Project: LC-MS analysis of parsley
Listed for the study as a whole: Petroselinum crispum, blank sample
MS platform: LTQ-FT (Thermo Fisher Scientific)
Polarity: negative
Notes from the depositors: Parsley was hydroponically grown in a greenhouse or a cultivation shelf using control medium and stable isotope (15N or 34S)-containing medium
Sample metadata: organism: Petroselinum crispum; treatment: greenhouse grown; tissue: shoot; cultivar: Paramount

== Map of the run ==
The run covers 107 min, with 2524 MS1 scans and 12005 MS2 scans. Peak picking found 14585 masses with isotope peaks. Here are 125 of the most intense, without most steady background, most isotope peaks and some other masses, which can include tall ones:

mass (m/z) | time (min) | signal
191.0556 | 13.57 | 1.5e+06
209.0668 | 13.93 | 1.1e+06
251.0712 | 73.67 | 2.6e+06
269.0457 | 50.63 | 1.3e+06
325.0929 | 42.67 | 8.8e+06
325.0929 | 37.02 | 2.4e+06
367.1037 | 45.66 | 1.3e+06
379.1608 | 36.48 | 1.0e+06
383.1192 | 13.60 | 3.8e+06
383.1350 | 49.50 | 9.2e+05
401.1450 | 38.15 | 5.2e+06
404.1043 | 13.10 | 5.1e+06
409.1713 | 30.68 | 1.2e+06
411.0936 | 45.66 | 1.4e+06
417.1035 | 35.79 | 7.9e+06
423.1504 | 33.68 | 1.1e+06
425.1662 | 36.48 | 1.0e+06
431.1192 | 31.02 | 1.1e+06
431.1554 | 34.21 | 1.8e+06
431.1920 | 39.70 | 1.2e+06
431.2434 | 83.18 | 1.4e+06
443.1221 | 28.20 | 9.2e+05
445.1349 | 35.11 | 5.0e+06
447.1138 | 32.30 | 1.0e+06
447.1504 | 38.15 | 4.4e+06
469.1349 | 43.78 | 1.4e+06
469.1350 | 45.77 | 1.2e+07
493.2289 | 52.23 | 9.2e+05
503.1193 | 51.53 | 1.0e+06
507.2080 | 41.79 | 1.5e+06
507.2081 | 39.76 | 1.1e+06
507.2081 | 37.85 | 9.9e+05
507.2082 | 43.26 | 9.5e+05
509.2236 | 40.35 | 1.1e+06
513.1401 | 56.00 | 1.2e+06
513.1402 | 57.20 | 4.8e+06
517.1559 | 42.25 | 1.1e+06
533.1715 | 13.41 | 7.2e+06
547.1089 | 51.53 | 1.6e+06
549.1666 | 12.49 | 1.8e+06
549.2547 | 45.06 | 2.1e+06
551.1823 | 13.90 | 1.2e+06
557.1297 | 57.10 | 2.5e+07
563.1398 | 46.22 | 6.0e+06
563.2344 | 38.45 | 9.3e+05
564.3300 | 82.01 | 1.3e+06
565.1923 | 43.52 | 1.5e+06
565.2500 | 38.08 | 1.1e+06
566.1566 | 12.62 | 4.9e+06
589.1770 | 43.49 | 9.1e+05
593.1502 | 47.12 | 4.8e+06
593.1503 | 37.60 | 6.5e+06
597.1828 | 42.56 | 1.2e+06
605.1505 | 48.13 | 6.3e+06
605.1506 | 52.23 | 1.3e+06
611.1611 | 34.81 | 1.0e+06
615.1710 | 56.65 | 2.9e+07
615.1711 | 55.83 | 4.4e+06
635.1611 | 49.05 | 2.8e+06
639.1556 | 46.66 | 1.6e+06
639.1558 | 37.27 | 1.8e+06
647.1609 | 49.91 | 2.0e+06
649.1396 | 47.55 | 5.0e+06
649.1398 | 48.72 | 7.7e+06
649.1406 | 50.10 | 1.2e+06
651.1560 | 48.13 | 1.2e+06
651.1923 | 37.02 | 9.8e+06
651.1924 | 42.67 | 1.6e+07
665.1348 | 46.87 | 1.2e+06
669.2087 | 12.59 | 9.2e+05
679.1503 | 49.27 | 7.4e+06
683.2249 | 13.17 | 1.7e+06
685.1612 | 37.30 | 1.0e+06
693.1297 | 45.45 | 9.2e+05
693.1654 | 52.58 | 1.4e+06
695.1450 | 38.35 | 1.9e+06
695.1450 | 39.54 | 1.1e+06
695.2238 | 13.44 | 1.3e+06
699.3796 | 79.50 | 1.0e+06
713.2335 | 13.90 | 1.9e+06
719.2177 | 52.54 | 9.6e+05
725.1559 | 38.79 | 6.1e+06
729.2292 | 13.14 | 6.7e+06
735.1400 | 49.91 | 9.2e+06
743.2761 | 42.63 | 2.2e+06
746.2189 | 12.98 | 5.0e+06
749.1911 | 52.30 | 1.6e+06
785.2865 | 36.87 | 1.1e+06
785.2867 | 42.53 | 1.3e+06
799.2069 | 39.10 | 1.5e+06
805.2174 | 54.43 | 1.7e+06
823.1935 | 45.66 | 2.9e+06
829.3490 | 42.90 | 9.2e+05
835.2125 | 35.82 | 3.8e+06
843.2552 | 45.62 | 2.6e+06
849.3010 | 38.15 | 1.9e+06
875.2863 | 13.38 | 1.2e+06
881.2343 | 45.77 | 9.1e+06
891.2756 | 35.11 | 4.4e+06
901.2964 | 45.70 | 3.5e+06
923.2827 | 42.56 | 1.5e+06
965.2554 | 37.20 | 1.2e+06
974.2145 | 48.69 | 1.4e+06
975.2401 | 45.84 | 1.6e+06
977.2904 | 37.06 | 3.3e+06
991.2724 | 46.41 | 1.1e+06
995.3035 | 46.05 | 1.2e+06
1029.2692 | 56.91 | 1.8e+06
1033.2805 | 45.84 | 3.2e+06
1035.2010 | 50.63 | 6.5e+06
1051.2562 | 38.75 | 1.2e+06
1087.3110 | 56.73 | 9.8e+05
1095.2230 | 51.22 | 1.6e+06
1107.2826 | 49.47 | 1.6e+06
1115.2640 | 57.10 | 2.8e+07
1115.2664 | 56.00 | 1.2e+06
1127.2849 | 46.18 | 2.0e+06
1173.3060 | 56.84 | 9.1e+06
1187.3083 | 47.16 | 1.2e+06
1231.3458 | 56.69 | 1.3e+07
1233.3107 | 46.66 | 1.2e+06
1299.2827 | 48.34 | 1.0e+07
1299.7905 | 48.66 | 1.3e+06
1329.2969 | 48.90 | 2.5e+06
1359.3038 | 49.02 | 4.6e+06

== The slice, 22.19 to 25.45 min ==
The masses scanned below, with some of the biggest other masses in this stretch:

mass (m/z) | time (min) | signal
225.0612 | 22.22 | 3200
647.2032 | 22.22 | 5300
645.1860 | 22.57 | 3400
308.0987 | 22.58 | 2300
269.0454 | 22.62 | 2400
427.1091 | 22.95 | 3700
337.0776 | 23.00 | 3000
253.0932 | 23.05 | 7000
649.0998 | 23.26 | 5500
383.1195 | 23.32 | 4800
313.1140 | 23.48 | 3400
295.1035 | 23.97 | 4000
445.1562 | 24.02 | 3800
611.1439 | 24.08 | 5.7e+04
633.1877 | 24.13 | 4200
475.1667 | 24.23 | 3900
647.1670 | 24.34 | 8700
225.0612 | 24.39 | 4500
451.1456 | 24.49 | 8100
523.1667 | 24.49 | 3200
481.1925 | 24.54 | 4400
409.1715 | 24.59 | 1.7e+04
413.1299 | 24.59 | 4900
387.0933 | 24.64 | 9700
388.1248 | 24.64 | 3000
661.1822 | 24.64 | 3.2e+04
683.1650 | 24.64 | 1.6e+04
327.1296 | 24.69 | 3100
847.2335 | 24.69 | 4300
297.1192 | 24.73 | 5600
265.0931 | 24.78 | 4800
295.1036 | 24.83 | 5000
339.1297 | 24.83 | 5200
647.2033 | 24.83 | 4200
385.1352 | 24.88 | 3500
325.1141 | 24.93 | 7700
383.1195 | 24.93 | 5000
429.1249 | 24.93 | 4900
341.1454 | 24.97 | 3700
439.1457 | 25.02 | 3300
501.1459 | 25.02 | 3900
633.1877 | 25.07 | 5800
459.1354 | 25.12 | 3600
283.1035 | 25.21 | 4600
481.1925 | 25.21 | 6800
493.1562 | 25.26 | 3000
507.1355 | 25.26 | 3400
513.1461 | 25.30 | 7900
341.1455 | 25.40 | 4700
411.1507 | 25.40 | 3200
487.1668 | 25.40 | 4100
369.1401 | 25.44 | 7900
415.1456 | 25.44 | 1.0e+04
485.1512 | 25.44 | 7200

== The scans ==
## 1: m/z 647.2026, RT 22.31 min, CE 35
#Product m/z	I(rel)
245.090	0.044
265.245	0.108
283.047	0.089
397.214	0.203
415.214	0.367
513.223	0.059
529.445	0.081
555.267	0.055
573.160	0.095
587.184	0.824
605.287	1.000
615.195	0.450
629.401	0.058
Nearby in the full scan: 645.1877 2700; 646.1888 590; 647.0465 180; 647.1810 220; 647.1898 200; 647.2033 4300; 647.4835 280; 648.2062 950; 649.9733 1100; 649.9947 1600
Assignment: Tentative composition C24H39O20-. This scan alone may not settle the call. Some main peaks are unassigned, so the spectrum may be mixed.

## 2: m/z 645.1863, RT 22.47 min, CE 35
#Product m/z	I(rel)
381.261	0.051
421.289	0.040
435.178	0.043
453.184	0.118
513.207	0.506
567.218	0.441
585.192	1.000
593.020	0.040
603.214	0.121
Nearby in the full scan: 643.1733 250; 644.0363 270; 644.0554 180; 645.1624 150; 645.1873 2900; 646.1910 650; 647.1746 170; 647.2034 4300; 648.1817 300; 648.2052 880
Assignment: Formula candidates: C22H38N4O14PS-, score 0.22.

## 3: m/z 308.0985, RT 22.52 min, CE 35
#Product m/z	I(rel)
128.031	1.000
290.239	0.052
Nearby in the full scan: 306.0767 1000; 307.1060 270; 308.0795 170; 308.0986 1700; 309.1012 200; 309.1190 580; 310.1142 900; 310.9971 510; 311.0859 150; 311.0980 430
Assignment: Tentative composition C11H18NO9-.

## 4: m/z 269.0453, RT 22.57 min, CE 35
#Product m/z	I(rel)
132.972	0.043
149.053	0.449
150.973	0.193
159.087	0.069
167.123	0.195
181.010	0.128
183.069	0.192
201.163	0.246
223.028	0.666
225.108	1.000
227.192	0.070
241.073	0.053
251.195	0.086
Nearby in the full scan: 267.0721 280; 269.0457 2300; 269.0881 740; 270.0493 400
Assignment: Tentative composition C15H9O5-. This scan alone may not settle the call. Some main peaks are unassigned, so the spectrum may be mixed.

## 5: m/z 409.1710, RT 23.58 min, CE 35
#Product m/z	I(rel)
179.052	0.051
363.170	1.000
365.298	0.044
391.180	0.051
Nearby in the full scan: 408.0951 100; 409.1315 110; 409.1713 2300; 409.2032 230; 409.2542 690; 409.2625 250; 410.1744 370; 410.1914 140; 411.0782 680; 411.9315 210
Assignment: Tentative composition C17H29O11-.

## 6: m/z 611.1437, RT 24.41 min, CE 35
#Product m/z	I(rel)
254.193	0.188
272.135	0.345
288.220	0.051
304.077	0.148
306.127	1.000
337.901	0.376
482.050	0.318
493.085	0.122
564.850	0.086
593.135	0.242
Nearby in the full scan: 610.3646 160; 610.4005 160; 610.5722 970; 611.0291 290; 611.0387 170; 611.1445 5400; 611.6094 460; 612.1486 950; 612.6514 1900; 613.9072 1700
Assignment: Tentative composition C20H31N6O12S2-. Estimated probability 0.66.
Peak assignments:
m/z 272.135 C9H22NO8-
m/z 288.220 C16H26N5-
m/z 593.135 C20H29N6O11S2-

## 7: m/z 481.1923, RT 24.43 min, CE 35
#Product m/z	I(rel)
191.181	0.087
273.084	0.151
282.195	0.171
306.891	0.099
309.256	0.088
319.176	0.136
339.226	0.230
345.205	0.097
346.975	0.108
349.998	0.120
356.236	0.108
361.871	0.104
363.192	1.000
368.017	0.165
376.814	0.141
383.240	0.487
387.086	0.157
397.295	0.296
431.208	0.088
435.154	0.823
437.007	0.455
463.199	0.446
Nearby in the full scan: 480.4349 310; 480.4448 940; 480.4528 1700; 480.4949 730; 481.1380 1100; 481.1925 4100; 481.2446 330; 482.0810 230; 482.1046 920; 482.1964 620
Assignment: Tentative composition C20H33O13-. This scan alone may not settle the call. Some main peaks are unassigned, so the spectrum may be mixed. The spectrum may be mixed.

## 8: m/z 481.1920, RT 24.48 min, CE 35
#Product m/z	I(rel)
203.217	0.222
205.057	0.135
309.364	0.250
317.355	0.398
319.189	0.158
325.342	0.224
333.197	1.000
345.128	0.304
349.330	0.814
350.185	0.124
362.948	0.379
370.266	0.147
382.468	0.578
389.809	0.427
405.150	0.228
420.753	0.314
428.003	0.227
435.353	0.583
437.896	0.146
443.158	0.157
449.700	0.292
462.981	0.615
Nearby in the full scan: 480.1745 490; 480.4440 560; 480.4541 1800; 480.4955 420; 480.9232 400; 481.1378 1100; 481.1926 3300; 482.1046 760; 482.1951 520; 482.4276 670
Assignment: Tentative composition C20H33O13-. This scan alone may not settle the call. Some main peaks are unassigned, so the spectrum may be mixed. The spectrum may be mixed.

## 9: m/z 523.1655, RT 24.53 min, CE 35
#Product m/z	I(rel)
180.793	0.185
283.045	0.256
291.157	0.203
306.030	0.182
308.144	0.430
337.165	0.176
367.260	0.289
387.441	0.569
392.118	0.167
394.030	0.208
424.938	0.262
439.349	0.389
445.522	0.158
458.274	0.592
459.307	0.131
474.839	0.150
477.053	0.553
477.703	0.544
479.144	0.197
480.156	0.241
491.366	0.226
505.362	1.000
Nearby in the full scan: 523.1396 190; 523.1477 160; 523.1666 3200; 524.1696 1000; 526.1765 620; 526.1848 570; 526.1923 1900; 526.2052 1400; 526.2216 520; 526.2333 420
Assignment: Tentative composition C19H30F3O13-. Another ion of the same compound would help confirm this. Some main peaks are unassigned, so the spectrum may be mixed.

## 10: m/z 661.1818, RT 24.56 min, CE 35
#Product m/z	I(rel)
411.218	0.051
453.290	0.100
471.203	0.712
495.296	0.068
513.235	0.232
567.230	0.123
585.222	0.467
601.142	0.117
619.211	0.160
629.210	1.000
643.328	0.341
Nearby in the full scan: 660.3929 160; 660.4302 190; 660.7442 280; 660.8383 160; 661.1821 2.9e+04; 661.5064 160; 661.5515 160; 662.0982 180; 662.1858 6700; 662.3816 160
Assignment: No annotation.

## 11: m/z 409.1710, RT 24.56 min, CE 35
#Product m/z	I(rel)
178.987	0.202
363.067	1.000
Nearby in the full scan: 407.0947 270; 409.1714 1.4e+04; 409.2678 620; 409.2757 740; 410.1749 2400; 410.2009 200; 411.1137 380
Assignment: Tentative composition C17H29O11-. This scan alone may not settle the call. Some main peaks are unassigned, so the spectrum may be mixed.

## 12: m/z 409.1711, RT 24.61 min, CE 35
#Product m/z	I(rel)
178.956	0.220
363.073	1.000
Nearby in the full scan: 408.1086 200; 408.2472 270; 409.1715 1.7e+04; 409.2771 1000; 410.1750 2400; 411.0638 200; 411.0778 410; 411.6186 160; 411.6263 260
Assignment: Tentative composition C17H29O11-. This scan alone may not settle the call. Some main peaks are unassigned, so the spectrum may be mixed.

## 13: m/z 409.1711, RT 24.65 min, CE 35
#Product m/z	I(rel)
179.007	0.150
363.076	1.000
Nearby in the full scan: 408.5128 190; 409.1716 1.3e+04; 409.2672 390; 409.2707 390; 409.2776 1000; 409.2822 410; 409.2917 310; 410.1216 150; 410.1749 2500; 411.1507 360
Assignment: Tentative composition C17H29O11-. This scan alone may not settle the call. Some main peaks are unassigned, so the spectrum may be mixed.

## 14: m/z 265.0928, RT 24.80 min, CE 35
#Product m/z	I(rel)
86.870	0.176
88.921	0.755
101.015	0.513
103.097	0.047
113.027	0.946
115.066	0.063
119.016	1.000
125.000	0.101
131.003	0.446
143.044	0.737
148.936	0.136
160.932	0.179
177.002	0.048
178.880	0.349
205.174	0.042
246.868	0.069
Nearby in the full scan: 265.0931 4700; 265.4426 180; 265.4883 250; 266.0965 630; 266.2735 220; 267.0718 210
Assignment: Tentative composition C10H17O8-. Another ion of the same compound would help confirm this. Some main peaks are unassigned, so the spectrum may be mixed.

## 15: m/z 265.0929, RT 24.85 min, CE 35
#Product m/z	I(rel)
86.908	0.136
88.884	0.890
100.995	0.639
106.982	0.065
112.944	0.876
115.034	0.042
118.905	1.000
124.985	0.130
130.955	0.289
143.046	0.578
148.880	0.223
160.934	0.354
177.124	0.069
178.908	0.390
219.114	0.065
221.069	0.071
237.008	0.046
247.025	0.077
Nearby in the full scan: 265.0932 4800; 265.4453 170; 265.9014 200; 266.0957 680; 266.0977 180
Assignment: Tentative composition C10H17O8-. Another ion of the same compound would help confirm this. Some main peaks are unassigned, so the spectrum may be mixed.

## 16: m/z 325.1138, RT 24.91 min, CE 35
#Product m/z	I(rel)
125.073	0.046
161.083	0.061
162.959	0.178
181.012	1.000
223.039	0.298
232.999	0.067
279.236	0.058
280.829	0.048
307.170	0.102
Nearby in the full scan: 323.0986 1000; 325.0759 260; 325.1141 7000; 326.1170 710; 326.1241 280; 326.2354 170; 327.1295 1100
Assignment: Tentative composition C12H21O10-. This scan alone may not settle the call. Some main peaks are unassigned, so the spectrum may be mixed.

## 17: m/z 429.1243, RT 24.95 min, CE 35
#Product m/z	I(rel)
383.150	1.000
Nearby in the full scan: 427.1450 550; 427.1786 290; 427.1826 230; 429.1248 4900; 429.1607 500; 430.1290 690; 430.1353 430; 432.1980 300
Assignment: Formula candidates: C23H20F3N2OS-, score 0.48; C26H19F2N2S-, score 0.48.

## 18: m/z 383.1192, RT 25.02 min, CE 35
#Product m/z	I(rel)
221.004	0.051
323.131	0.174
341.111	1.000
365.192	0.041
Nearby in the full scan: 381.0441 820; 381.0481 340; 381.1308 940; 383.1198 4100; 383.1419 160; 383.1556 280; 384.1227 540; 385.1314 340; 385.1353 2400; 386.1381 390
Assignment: Tentative composition C14H23O12-.

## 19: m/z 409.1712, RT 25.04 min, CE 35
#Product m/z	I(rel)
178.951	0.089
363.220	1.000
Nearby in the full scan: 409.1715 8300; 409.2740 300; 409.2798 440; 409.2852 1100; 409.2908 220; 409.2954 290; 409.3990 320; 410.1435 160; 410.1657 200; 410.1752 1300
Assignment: Composition C17H29O11-; not identified further. This scan alone may not settle the call. Some main peaks are unassigned, so the spectrum may be mixed.

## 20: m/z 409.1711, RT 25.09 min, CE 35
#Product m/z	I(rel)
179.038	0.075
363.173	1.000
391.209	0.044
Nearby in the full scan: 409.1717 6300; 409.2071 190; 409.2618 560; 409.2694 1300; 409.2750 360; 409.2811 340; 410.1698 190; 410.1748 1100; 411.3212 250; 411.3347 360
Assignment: Composition C17H29O11-; not identified further. This scan alone may not settle the call. Some main peaks are unassigned, so the spectrum may be mixed.

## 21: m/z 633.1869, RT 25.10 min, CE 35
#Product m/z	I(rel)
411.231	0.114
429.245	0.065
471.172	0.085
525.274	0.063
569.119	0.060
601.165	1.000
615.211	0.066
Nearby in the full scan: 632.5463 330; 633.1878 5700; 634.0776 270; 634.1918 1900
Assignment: Formula candidates: C34H34O10P-, score 0.12.

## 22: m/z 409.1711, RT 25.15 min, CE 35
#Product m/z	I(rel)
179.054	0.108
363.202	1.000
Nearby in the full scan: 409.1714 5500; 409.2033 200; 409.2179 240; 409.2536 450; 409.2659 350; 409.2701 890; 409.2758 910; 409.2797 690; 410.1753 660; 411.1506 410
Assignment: Composition C17H29O11-; not identified further. This scan alone may not settle the call. Some main peaks are unassigned, so the spectrum may be mixed.

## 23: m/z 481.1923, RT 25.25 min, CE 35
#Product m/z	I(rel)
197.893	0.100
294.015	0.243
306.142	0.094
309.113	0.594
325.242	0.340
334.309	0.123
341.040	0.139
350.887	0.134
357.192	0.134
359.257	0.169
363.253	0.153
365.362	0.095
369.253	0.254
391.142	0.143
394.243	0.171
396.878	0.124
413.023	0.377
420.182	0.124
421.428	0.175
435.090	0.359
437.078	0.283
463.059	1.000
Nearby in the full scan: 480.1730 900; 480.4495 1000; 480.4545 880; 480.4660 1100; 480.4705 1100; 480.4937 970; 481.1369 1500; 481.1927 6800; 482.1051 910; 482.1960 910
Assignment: Tentative composition C20H33O13-. Some main peaks are unassigned, so the spectrum may be mixed. The spectrum may be mixed.

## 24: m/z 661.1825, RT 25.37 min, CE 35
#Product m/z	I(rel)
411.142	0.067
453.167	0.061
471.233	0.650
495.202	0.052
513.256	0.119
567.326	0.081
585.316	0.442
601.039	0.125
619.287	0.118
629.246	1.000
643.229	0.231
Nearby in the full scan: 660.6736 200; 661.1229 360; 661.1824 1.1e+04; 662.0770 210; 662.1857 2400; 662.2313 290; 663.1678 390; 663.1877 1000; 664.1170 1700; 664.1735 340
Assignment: Tentative composition C22H36F3O19-. Another ion of the same compound would help confirm this. Some main peaks are unassigned, so the spectrum may be mixed.

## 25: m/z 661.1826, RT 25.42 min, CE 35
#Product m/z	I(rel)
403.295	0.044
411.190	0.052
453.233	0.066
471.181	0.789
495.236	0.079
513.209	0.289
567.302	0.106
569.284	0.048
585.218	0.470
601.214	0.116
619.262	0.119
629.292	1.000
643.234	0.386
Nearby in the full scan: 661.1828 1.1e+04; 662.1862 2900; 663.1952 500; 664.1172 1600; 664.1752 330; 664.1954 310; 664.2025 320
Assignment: Tentative composition C22H36F3O19-. Another ion of the same compound would help confirm this. Some main peaks are unassigned, so the spectrum may be mixed.

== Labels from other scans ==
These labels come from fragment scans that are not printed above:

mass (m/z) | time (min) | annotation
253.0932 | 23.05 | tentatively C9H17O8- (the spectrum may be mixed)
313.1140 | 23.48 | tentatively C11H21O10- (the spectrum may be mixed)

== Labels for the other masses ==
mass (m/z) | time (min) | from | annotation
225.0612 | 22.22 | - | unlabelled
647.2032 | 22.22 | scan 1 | tentatively C24H39O20- (the spectrum may be mixed)
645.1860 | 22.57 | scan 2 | unlabelled
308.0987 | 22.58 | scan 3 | tentatively C11H18NO9-
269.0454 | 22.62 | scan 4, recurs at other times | tentatively C15H9O5- (the spectrum may be mixed) (perhaps background, or a peak's tail)
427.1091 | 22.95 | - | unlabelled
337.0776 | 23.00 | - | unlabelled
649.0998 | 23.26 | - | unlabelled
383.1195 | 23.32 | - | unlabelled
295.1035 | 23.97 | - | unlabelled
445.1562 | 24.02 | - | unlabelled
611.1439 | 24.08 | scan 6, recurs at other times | tentatively C20H31N6O12S2- (perhaps background, or a peak's tail)
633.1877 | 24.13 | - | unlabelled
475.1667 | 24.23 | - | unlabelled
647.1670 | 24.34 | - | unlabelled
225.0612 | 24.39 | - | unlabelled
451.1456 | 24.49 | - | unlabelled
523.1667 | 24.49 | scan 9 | tentatively C19H30F3O13- (the spectrum may be mixed)
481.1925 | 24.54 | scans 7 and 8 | tentatively C20H33O13- (the spectrum may be mixed)
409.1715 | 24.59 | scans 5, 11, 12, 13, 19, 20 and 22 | tentatively C17H29O11-
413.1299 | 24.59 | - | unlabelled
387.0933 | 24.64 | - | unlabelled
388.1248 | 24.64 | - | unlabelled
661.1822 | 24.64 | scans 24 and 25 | tentatively C22H36F3O19- (the spectrum may be mixed)
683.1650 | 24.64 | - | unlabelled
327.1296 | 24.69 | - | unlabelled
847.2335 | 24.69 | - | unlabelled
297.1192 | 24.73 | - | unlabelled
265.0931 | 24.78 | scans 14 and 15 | tentatively C10H17O8- (the spectrum may be mixed)
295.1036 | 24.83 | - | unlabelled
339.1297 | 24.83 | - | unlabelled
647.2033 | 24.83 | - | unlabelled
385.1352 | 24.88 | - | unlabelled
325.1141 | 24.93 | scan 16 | tentatively C12H21O10- (the spectrum may be mixed)
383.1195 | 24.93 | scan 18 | tentatively C14H23O12-
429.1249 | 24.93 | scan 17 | unlabelled
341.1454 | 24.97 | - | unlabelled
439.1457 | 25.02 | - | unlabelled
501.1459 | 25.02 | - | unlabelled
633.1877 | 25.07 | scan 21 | unlabelled
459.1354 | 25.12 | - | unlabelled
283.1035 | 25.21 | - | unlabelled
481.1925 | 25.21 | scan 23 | tentatively C20H33O13- (the spectrum may be mixed)
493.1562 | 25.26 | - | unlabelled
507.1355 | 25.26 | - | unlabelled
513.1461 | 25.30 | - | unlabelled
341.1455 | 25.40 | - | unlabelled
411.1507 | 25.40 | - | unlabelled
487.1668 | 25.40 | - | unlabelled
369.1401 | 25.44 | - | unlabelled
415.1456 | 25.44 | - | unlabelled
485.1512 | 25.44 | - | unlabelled